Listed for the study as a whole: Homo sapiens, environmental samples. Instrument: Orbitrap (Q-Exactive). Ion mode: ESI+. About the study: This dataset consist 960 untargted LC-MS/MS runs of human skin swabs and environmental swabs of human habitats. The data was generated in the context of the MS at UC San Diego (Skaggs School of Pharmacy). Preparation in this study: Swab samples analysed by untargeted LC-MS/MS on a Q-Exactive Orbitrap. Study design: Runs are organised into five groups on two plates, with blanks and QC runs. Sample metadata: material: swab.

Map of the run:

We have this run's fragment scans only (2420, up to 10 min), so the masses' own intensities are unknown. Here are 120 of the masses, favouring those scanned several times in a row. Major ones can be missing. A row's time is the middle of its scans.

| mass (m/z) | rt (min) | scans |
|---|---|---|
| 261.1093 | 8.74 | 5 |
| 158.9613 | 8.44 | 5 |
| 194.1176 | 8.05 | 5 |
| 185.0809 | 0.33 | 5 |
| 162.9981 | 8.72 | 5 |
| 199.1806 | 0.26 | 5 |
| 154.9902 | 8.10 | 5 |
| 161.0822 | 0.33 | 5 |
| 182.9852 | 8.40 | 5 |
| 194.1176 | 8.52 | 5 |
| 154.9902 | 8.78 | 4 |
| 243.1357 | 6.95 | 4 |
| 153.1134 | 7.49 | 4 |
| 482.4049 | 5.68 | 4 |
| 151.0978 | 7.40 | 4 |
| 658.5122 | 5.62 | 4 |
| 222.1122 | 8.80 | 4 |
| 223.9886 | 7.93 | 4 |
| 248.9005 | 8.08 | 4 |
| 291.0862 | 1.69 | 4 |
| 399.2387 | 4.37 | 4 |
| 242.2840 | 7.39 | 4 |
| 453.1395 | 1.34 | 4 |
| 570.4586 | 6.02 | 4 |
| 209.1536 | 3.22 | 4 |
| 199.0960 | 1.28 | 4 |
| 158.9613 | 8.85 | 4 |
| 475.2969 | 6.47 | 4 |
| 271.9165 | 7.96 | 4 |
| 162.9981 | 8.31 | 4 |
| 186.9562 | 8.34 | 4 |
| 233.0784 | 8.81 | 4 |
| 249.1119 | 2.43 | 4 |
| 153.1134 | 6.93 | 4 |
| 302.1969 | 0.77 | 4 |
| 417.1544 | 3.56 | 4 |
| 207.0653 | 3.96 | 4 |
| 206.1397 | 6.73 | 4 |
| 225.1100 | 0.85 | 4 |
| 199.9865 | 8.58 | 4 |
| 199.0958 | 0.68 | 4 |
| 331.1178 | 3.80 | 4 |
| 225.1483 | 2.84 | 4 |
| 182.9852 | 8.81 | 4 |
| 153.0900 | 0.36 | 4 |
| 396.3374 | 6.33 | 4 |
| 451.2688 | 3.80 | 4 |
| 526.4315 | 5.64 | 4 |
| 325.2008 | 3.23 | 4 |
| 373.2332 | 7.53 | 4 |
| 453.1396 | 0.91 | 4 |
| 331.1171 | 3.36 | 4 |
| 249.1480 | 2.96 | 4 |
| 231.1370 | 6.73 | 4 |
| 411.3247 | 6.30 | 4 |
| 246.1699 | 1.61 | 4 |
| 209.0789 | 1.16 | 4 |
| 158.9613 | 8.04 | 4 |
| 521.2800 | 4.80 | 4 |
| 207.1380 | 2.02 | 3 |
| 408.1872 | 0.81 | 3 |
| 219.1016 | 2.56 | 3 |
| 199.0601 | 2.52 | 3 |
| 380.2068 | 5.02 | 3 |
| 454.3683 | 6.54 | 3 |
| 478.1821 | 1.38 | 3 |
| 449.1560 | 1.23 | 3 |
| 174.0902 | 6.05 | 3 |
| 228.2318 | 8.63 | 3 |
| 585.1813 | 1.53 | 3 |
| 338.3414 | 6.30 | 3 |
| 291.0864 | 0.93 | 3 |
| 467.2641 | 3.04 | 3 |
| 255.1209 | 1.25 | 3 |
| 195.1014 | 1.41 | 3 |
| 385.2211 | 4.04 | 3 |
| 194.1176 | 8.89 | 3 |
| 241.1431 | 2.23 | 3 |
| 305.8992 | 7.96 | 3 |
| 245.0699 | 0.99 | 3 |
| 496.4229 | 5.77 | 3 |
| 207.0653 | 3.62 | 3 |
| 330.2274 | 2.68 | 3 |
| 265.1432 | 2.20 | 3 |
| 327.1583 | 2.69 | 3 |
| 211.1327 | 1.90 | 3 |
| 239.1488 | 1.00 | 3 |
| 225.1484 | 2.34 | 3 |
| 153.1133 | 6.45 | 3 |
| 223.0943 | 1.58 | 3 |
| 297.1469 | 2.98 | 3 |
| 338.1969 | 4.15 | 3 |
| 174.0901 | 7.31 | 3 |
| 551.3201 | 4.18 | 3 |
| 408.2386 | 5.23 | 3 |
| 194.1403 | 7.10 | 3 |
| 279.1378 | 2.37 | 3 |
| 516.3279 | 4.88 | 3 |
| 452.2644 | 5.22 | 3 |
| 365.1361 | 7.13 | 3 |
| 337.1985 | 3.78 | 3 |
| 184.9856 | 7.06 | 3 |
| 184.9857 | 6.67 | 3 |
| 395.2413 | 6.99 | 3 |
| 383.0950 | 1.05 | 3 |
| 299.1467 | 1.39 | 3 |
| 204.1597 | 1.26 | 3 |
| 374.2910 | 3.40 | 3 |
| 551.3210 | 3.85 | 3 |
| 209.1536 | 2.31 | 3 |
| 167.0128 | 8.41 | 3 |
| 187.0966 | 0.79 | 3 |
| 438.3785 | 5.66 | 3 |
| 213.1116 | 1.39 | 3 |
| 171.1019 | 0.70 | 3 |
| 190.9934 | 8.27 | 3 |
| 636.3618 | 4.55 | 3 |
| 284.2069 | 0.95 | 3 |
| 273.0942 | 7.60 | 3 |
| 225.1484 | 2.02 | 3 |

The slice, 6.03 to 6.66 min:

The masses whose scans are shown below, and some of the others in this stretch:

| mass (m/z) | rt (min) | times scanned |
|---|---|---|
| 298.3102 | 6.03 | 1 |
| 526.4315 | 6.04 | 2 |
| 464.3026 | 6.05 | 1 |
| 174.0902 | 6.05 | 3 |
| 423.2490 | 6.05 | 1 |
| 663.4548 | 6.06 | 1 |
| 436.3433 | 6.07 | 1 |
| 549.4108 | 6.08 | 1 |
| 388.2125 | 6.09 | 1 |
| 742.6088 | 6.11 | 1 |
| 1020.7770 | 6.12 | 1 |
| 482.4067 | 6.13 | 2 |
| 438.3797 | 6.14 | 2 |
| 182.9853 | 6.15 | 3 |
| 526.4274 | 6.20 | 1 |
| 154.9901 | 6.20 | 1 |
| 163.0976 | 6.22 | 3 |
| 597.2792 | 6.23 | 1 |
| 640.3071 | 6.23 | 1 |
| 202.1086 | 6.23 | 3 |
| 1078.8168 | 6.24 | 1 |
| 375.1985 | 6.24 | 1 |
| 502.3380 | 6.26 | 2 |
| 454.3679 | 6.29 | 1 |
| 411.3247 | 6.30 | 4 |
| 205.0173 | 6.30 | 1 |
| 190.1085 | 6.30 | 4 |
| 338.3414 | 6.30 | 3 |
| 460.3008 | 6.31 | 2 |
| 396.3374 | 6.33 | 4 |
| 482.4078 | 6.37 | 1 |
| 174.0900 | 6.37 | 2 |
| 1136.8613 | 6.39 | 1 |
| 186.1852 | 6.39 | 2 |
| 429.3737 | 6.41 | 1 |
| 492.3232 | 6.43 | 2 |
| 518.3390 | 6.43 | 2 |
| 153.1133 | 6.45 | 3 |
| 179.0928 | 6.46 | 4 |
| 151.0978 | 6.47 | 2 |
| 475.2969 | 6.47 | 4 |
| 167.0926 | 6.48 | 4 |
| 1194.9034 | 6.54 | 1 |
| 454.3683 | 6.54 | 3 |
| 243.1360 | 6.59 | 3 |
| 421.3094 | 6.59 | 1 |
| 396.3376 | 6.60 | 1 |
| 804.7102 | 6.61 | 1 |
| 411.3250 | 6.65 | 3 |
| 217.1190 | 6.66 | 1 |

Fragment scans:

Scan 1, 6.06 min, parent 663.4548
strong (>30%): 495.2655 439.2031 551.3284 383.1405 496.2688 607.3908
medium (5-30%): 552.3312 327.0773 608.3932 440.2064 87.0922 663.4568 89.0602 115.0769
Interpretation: [M+H]+ of C42H63O4P, probably Tris(2,4-di-tert-butylphenyl)phosphate, CC(C)(C)c1ccc(OP(=O)(Oc2ccc(C(C)(C)C)cc2C(C)(C)C)Oc2ccc(C(C)(C)C)cc2C(C)(C)C)c(C(C)(C)C)c1. Estimated probability 0.81. Likely class: Organic phosphoric acids and derivatives.
Annotated peaks:
663.4568 C42H64O4P+ precursor
607.3908 C38H56O4P+ (loss of C4H8)
551.3284 C34H48O4P+
495.2655 C30H40O4P+
439.2031 C26H32O4P+
383.1405 C22H24O4P+
327.0773 C18H16O4P+
Possible structures for C42H63O4P [M+H]+ (probability):
Tris(2,4-di-tert-butylphenyl)phosphate, CC(C)(C)c1ccc(OP(=O)(Oc2ccc(C(C)(C)C)cc2C(C)(C)C)Oc2ccc(C(C)(C)C)cc2C(C)(C)C)c(C(C)(C)C)c1 0.81
not listed 0.19

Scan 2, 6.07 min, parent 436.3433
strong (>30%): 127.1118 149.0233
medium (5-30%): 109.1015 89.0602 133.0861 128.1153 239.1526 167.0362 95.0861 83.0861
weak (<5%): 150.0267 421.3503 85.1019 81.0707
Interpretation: Likely formula C26H42O4 ([M+NH4]+, ion C26H46NO4+). This scan alone may not settle the call. Estimated probability 0.74.
Annotated peaks:
149.0233 C8H5O3+
127.1118 C8H15O+
109.1015 C8H13+
95.0861 C7H11+
85.1019 C6H13+
83.0861 C6H11+
81.0707 C6H9+
Possible structures for C26H42O4 [M+NH4]+ (probability):
Dinonyl phthalate, CCCCCCCCCOC(=O)c1ccccc1C(=O)OCCCCCCCCC 0.07
dinonan-2-yl benzene-1,3-dicarboxylate, CCCCCCCC(C)OC(=O)c1cccc(C(=O)OC(C)CCCCCCC)c1 0.03
not listed 0.90

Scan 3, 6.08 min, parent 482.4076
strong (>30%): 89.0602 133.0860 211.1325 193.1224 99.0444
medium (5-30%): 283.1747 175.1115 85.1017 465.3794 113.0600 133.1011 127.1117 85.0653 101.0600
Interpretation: Likely formula C25H52O7 ([M+NH4]+, ion C25H56NO7+). This scan alone may not settle the call. Estimated probability 0.76.
Annotated peaks:
465.3794 C25H53O7+ (loss of NH3)
283.1747 C12H27O7+
211.1325 C12H19O3+
193.1224 C12H17O2+
175.1115 C12H15O+
127.1117 C8H15O+
113.0600 C6H9O2+
101.0600 C5H9O2+
99.0444 C5H7O2+
85.1017 C6H13+
85.0653 C5H9O+
Possible structures for C25H52O7 [M+NH4]+ (probability):
CCCCCCCCCCCCCOCCOCCOCCOCCOCCOCCO 0.28
CC(C)CCCCCCCCCCOCCOCCOCCOCCOCCOCCO 0.09
not listed 0.63

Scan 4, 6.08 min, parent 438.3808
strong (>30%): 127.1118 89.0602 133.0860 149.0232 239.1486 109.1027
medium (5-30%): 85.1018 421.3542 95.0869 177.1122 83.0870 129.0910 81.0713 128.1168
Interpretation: Likely formula C23H48O6 ([M+NH4]+, ion C23H52NO6+). Estimated probability 0.92. Likely class: Organooxygen compounds.
Annotated peaks:
421.3542 C23H49O6+ (loss of NH3)
239.1486 C10H23O6+
129.0910 C7H13O2+
127.1118 C8H15O+
85.1018 C6H13+
Possible structures for C23H48O6 [M+NH4]+ (probability):
2-[2-[2-[2-(2-tridecoxyethoxy)ethoxy]ethoxy]ethoxy]ethanol, CCCCCCCCCCCCCOCCOCCOCCOCCOCCO 0.27
not listed 0.73

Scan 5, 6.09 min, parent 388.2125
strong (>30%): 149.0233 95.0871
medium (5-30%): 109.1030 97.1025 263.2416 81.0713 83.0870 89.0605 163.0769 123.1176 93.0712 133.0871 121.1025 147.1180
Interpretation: Best ion formula, uncertain: C22H30NO5+.

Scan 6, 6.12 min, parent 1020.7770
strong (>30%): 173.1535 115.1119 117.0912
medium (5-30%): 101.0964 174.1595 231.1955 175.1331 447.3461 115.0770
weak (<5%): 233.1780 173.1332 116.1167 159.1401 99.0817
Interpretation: Best ion formula, uncertain: C52H110NO17+. Estimated probability 0.64.
Annotated peaks:
447.3461 C28H47O4+
231.1955 C13H27O3+
175.1331 C9H19O3+
173.1535 C10H21O2+
117.0912 C6H13O2+
115.1119 C7H15O+
101.0964 C6H13O+
Possible structures for C52H106O17 [M+NH4]+ (probability):
CCCCOCC(C)OCC(C)OCC(C)OCC(C)OCC(C)OCC(C)OCC(C)OCC(C)OCC(C)OCC(C)OCC(C)OCC(C)OCC(C)OCC(C)OCC(C)OCC(C)O 0.48
not listed 0.52

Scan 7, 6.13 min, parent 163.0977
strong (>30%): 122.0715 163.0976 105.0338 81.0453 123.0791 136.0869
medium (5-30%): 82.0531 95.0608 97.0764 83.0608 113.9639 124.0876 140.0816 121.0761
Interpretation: The ion is C8H11N4+. Estimated probability 1.00.
Annotated peaks:
163.0976 C8H11N4+ precursor
136.0869 C7H10N3+ (loss of HCN)
124.0876 C6H10N3+ (loss of C2HN)
122.0715 C6H8N3+ (loss of C2H3N)
121.0761 C7H9N2+ (loss of CH2N2)
97.0764 C5H9N2+ (loss of C3H2N2)
95.0608 C5H7N2+ (loss of C3H4N2)
83.0608 C4H7N2+ (loss of C4H4N2)
81.0453 C4H5N2+ (loss of C4H6N2)

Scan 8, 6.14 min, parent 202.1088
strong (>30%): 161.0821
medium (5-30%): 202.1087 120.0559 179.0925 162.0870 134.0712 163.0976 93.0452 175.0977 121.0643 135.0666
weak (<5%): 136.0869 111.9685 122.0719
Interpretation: The ion is C10H12N5+. Estimated probability 0.99.
Annotated peaks:
202.1087 C10H12N5+ precursor
175.0977 C9H11N4+ (loss of HCN)
163.0976 C8H11N4+ (loss of C2HN)
161.0821 C8H9N4+ (loss of C2H3N)
136.0869 C7H10N3+ (loss of C3H2N2)
134.0712 C7H8N3+ (loss of C3H4N2)
122.0719 C6H8N3+ (loss of C4H4N2)
120.0559 C6H6N3+ (loss of C4H6N2)
93.0452 C5H5N2+

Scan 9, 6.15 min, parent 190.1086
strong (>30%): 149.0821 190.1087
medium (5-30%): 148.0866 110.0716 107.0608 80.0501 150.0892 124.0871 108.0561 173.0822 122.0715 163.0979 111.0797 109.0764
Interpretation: The ion is C9H12N5+. Estimated probability 0.97.
Annotated peaks:
190.1087 C9H12N5+ precursor
173.0822 C9H9N4+ (loss of NH3)
163.0979 C8H11N4+ (loss of HCN)
150.0892 C7H10N4+•
149.0821 C7H9N4+ (loss of C2H3N)
148.0866 C8H10N3+ (loss of CH2N2)
124.0871 C6H10N3+ (loss of C3H2N2)
122.0715 C6H8N3+ (loss of C3H4N2)
110.0716 C5H8N3+ (loss of C4H4N2)
109.0764 C6H9N2+ (loss of C3H3N3)
108.0561 C5H6N3+ (loss of C4H6N2)
107.0608 C6H7N2+ (loss of C3H5N3)
80.0501 C5H6N+

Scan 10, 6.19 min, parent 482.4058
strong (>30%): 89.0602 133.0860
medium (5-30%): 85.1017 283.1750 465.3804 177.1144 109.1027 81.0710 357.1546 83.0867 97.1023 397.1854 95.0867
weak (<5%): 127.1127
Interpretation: Likely formula C25H52O7 ([M+NH4]+, ion C25H56NO7+). Estimated probability 0.96.
Annotated peaks:
465.3804 C25H53O7+ (loss of NH3)
283.1750 C12H27O7+
127.1127 C8H15O+
85.1017 C6H13+

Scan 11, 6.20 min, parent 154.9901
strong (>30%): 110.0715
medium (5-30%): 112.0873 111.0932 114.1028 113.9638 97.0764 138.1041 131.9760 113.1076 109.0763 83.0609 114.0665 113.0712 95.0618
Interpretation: No annotation.

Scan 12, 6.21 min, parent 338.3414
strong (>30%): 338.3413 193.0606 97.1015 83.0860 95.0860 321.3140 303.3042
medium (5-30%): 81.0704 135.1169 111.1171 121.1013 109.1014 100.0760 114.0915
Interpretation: The ion is C22H44NO+. Estimated probability 1.00.
Annotated peaks:
338.3413 C22H44NO+ precursor
321.3140 C22H41O+ (loss of NH3)
303.3042 C22H39+ (loss of H2O + NH3)
135.1169 C10H15+
114.0915 C6H12NO+
111.1171 C8H15+
109.1014 C8H13+
100.0760 C5H10NO+
97.1015 C7H13+
95.0860 C7H11+
83.0860 C6H11+
81.0704 C6H9+

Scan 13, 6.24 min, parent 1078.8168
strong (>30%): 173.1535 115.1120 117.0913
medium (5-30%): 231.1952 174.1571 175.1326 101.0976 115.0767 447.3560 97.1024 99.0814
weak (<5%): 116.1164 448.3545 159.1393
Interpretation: By mass alone: 117.0913 C6H13O2+, 115.1120 C7H15O+.

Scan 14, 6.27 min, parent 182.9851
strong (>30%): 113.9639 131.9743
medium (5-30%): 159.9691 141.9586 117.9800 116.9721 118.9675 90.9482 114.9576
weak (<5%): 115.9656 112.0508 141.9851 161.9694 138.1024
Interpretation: Reads as inorganic or metal-containing ion. Estimated probability 0.80.

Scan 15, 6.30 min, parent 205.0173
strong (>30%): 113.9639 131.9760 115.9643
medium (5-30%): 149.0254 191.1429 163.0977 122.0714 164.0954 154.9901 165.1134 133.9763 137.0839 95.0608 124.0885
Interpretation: Probably not a sample metabolite as such: iron adduct ion, FeC7H9N4+. Estimated probability 0.77.

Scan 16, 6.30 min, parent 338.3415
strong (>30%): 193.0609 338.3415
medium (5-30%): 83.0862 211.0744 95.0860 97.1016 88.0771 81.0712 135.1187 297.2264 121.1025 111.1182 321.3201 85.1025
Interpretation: The ion is C22H44NO+. This scan alone may not settle the call.

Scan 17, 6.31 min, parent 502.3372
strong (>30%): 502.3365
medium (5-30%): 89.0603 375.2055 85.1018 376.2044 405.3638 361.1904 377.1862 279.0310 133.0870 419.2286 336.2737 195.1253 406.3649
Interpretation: By mass alone: 89.0603 C4H9O2+, 85.1018 C6H13+.

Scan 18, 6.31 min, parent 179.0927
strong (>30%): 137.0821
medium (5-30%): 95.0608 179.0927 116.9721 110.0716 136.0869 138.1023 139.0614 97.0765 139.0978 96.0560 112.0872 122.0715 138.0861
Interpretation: Likely formula C8H10N4O ([M+H]+, ion C8H11N4O+). Estimated probability 0.84.
Annotated peaks:
179.0927 C8H11N4O+ precursor
139.0614 C5H7N4O+ (loss of C3H4)
137.0821 C6H9N4+ (loss of C2H2O)
136.0869 C7H10N3+ (loss of HNCO)
122.0715 C6H8N3+ (loss of C2H3NO)
112.0872 C5H10N3+ (loss of C3HNO)
110.0716 C5H8N3+ (loss of C3H3NO)
97.0765 C5H9N2+ (loss of C3H2N2O)
96.0560 C4H6N3+ (loss of C4H5NO)
95.0608 C5H7N2+ (loss of C3H4N2O)

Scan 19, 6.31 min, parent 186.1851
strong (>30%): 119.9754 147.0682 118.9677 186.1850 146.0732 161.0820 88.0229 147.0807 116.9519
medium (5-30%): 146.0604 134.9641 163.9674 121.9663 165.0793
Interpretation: Best ion formula, uncertain: C11H24NO+. This spectrum alone may not be enough to confirm it. Much of the strong signal is not assigned to this ion.

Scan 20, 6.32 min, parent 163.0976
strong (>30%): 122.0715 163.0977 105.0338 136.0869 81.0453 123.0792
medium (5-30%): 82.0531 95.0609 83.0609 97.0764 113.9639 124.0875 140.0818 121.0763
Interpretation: The ion is C8H11N4+. Estimated probability 1.00.
Annotated peaks:
163.0977 C8H11N4+ precursor
136.0869 C7H10N3+ (loss of HCN)
124.0875 C6H10N3+ (loss of C2HN)
122.0715 C6H8N3+ (loss of C2H3N)
121.0763 C7H9N2+ (loss of CH2N2)
97.0764 C5H9N2+ (loss of C3H2N2)
95.0609 C5H7N2+ (loss of C3H4N2)
83.0609 C4H7N2+ (loss of C4H4N2)
81.0453 C4H5N2+ (loss of C4H6N2)

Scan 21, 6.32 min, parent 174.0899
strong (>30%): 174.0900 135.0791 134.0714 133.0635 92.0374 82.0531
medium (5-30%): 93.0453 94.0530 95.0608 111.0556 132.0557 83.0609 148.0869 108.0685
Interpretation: By mass alone: 134.0714 C7H8N3+, 132.0557 C7H6N3+, 95.0608 C5H7N2+.

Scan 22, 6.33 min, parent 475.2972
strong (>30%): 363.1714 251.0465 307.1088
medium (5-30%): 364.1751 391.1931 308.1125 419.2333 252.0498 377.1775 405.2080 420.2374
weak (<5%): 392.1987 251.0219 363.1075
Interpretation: Likely formula C28H43O4P ([M+H]+, ion C28H44O4P+). Estimated probability 0.89. Likely class: Organic phosphoric acids and derivatives.
Annotated peaks:
419.2333 C24H36O4P+ (loss of C4H8)
363.1714 C20H28O4P+
307.1088 C16H20O4P+
251.0465 C12H12O4P+

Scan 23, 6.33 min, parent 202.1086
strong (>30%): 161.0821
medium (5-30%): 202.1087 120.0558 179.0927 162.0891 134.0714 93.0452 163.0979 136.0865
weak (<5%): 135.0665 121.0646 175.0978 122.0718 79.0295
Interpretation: The ion is C10H12N5+. Estimated probability 0.99.
Annotated peaks:
202.1087 C10H12N5+ precursor
163.0979 C8H11N4+ (loss of C2HN)
161.0821 C8H9N4+ (loss of C2H3N)
136.0865 C7H10N3+ (loss of C3H2N2)
134.0714 C7H8N3+ (loss of C3H4N2)
120.0558 C6H6N3+ (loss of C4H6N2)
93.0452 C5H5N2+

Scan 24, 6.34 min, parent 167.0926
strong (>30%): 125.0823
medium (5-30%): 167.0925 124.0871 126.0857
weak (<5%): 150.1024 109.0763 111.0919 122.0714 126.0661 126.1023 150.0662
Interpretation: Likely formula C7H10N4O ([M+H]+, ion C7H11N4O+). Estimated probability 0.95.
Annotated peaks:
167.0925 C7H11N4O+ precursor
125.0823 C5H9N4+ (loss of C2H2O)
124.0871 C6H10N3+ (loss of HNCO)
109.0763 C6H9N2+ (loss of CH2N2O)
Possible structures for C7H10N4O [M+H]+ (probability):
CC(=O)Nc1nc(C)nc(C)n1 (in silico) 0.06
CC(=O)Nc1nnc(C)c(C)n1 (in silico) 0.05
N-[6-(methylamino)pyrimidin-4-yl]acetamide, CNc1cc(NC(C)=O)ncn1 0.04
not listed 0.85

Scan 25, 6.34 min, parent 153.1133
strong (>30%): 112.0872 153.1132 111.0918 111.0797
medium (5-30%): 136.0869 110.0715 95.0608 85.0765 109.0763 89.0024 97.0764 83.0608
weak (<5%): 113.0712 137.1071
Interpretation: The ion is C7H13N4+. Estimated probability 1.00.
Annotated peaks:
153.1132 C7H13N4+ precursor
136.0869 C7H10N3+ (loss of NH3)
112.0872 C5H10N3+ (loss of C2H3N)
111.0918 C6H11N2+ (loss of CH2N2)
110.0715 C5H8N3+ (loss of C2H5N)
109.0763 C6H9N2+ (loss of CH4N2)
97.0764 C5H9N2+ (loss of C2H4N2)
95.0608 C5H7N2+ (loss of C2H6N2)
85.0765 C4H9N2+ (loss of C3H4N2)
83.0608 C4H7N2+ (loss of C3H6N2)

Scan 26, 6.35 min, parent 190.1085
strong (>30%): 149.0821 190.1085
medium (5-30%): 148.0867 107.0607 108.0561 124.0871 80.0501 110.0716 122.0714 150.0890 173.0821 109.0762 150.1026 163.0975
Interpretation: The ion is C9H12N5+. Estimated probability 0.97.
Annotated peaks:
190.1085 C9H12N5+ precursor
173.0821 C9H9N4+ (loss of NH3)
163.0975 C8H11N4+ (loss of HCN)
150.1026 C8H12N3+ (loss of CN2)
149.0821 C7H9N4+ (loss of C2H3N)
148.0867 C8H10N3+ (loss of CH2N2)
124.0871 C6H10N3+ (loss of C3H2N2)
122.0714 C6H8N3+ (loss of C3H4N2)
110.0716 C5H8N3+ (loss of C4H4N2)
109.0762 C6H9N2+ (loss of C3H3N3)
108.0561 C5H6N3+ (loss of C4H6N2)
107.0607 C6H7N2+ (loss of C3H5N3)
80.0501 C5H6N+

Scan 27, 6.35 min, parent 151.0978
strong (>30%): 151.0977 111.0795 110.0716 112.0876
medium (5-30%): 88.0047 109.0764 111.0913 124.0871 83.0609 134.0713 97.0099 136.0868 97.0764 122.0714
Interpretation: The ion is C7H11N4+. Estimated probability 0.99.
Annotated peaks:
151.0977 C7H11N4+ precursor
134.0713 C7H8N3+ (loss of NH3)
124.0871 C6H10N3+ (loss of HCN)
122.0714 C6H8N3+ (loss of CH3N)
112.0876 C5H10N3+ (loss of C2HN)
111.0913 C6H11N2+ (loss of CN2)
110.0716 C5H8N3+ (loss of C2H3N)
109.0764 C6H9N2+ (loss of CH2N2)
97.0764 C5H9N2+ (loss of C2H2N2)
83.0609 C4H7N2+ (loss of C3H4N2)

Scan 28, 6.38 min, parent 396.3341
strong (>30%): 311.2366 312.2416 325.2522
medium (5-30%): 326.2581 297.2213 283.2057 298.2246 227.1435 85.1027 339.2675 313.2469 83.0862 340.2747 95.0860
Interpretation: By mass alone: 95.0860 C7H11+, 83.0862 C6H11+.

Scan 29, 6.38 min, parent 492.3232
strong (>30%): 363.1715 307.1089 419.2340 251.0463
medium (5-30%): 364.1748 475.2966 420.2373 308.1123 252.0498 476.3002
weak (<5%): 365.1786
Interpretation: Elutes with scan 22, and together they fit one molecule, C28H43O4P, as [M+H]+ there and [M+NH4]+ here. Tentatively bis(2,4-ditert-butylphenyl) hydrogen phosphate, CC(C)(C)c1ccc(OP(=O)(O)Oc2ccc(C(C)(C)C)cc2C(C)(C)C)c(C(C)(C)C)c1 (C28H43O4P, [M+NH4]+). Estimated probability 0.64.
Annotated peaks:
475.2966 C28H44O4P+ (loss of NH3)
419.2340 C24H36O4P+ (loss of C4H11N)
363.1715 C20H28O4P+
307.1089 C16H20O4P+
251.0463 C12H12O4P+
Possible structures for C28H43O4P [M+NH4]+ (probability):
bis(2,4-ditert-butylphenyl) hydrogen phosphate, CC(C)(C)c1ccc(OP(=O)(O)Oc2ccc(C(C)(C)C)cc2C(C)(C)C)c(C(C)(C)C)c1 0.64
bis(2,6-ditert-butylphenyl) hydrogen phosphate, CC(C)(C)c1cccc(C(C)(C)C)c1OP(=O)(O)Oc1c(C(C)(C)C)cccc1C(C)(C)C 0.04
bis(3,5-ditert-butylphenyl) hydrogen phosphate, CC(C)(C)c1cc(OP(=O)(O)Oc2cc(C(C)(C)C)cc(C(C)(C)C)c2)cc(C(C)(C)C)c1 0.03
not listed 0.29

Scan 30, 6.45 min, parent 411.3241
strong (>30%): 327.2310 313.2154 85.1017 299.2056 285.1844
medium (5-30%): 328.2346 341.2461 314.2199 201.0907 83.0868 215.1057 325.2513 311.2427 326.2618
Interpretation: By mass alone: 85.1017 C6H13+. Tentative formulas, best first: C28H43O2+ 0.37.

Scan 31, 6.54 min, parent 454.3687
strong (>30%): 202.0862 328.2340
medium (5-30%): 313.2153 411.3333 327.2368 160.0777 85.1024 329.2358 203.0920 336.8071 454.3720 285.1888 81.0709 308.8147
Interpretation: Best ion formula, uncertain: C30H48NO2+.

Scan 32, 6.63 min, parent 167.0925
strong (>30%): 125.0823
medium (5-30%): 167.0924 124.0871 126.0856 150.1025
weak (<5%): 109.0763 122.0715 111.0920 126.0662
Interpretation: The ion is C7H11N4O+. Estimated probability 0.98. Likely class: Organonitrogen compounds.
Annotated peaks:
167.0924 C7H11N4O+ precursor
125.0823 C5H9N4+ (loss of C2H2O)
124.0871 C6H10N3+ (loss of HNCO)
109.0763 C6H9N2+ (loss of CH2N2O)

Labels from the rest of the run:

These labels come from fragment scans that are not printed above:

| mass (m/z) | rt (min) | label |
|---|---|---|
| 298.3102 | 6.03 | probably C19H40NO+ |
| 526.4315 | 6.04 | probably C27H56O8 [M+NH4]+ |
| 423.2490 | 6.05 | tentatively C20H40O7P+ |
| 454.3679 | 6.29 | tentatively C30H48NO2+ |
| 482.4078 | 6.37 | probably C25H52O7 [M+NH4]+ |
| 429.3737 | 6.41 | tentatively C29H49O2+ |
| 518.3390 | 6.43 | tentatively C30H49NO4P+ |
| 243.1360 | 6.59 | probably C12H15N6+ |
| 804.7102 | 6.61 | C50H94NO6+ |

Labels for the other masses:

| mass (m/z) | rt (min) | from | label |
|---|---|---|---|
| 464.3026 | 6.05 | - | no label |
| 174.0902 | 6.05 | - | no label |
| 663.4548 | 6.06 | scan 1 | likely Tris(2,4-di-tert-butylphenyl)phosphate, C42H63O4P [M+H]+, usually a lab contaminant |
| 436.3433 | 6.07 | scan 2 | probably C26H42O4 [M+NH4]+ |
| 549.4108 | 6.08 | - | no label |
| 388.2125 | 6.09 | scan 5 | tentatively C22H30NO5+ |
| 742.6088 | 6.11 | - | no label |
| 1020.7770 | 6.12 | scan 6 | tentatively C52H110NO17+ |
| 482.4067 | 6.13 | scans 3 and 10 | probably C25H52O7 [M+NH4]+ |
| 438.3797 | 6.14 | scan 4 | probably C23H48O6 [M+NH4]+ |
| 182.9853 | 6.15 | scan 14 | probably an inorganic or metal-containing ion |
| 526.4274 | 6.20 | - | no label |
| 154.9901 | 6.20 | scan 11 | no label |
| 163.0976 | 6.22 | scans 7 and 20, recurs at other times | C8H11N4+ (perhaps background, or a peak's tail) |
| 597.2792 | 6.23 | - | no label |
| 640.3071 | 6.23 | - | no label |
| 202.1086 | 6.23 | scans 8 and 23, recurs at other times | C10H12N5+ (perhaps background, or a peak's tail) |
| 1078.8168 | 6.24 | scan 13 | no label |
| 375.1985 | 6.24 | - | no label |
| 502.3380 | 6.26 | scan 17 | no label |
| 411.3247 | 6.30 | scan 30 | no label |
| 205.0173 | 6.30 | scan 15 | probably an iron adduct ion |
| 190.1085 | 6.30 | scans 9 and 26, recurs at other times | C9H12N5+ (perhaps background, or a peak's tail) |
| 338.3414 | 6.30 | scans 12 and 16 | C22H44NO+ |
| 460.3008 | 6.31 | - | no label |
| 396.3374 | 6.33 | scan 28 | no label |
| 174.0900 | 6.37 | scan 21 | no label |
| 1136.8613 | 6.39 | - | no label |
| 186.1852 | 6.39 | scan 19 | tentatively C11H24NO+ (the spectrum may be mixed) |
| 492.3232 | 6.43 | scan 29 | tentatively bis(2,4-ditert-butylphenyl) hydrogen phosphate, C28H43O4P [M+NH4]+, usually a lab contaminant |
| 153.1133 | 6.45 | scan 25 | C7H13N4+ |
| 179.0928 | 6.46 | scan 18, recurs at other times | probably C8H10N4O [M+H]+ (perhaps background, or a peak's tail) |
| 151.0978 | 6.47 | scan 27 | C7H11N4+ |
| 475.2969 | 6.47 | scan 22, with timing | probably [M+H]+ of the molecule that gives 492.3232 (C28H43O4P), usually a lab contaminant |
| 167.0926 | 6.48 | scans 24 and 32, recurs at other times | probably C7H10N4O [M+H]+ (perhaps background, or a peak's tail) |
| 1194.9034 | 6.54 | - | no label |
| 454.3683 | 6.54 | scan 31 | tentatively C30H48NO2+ |
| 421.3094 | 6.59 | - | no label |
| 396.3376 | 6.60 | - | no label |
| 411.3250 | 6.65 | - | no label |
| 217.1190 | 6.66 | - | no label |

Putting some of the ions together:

- At 6.43 min, 2 masses probably come from one molecule, tentatively bis(2,4-ditert-butylphenyl) hydrogen phosphate (C28H43O4P), usually a lab contaminant: 492.3232 [M+NH4]+ and 475.2969 [M+H]+.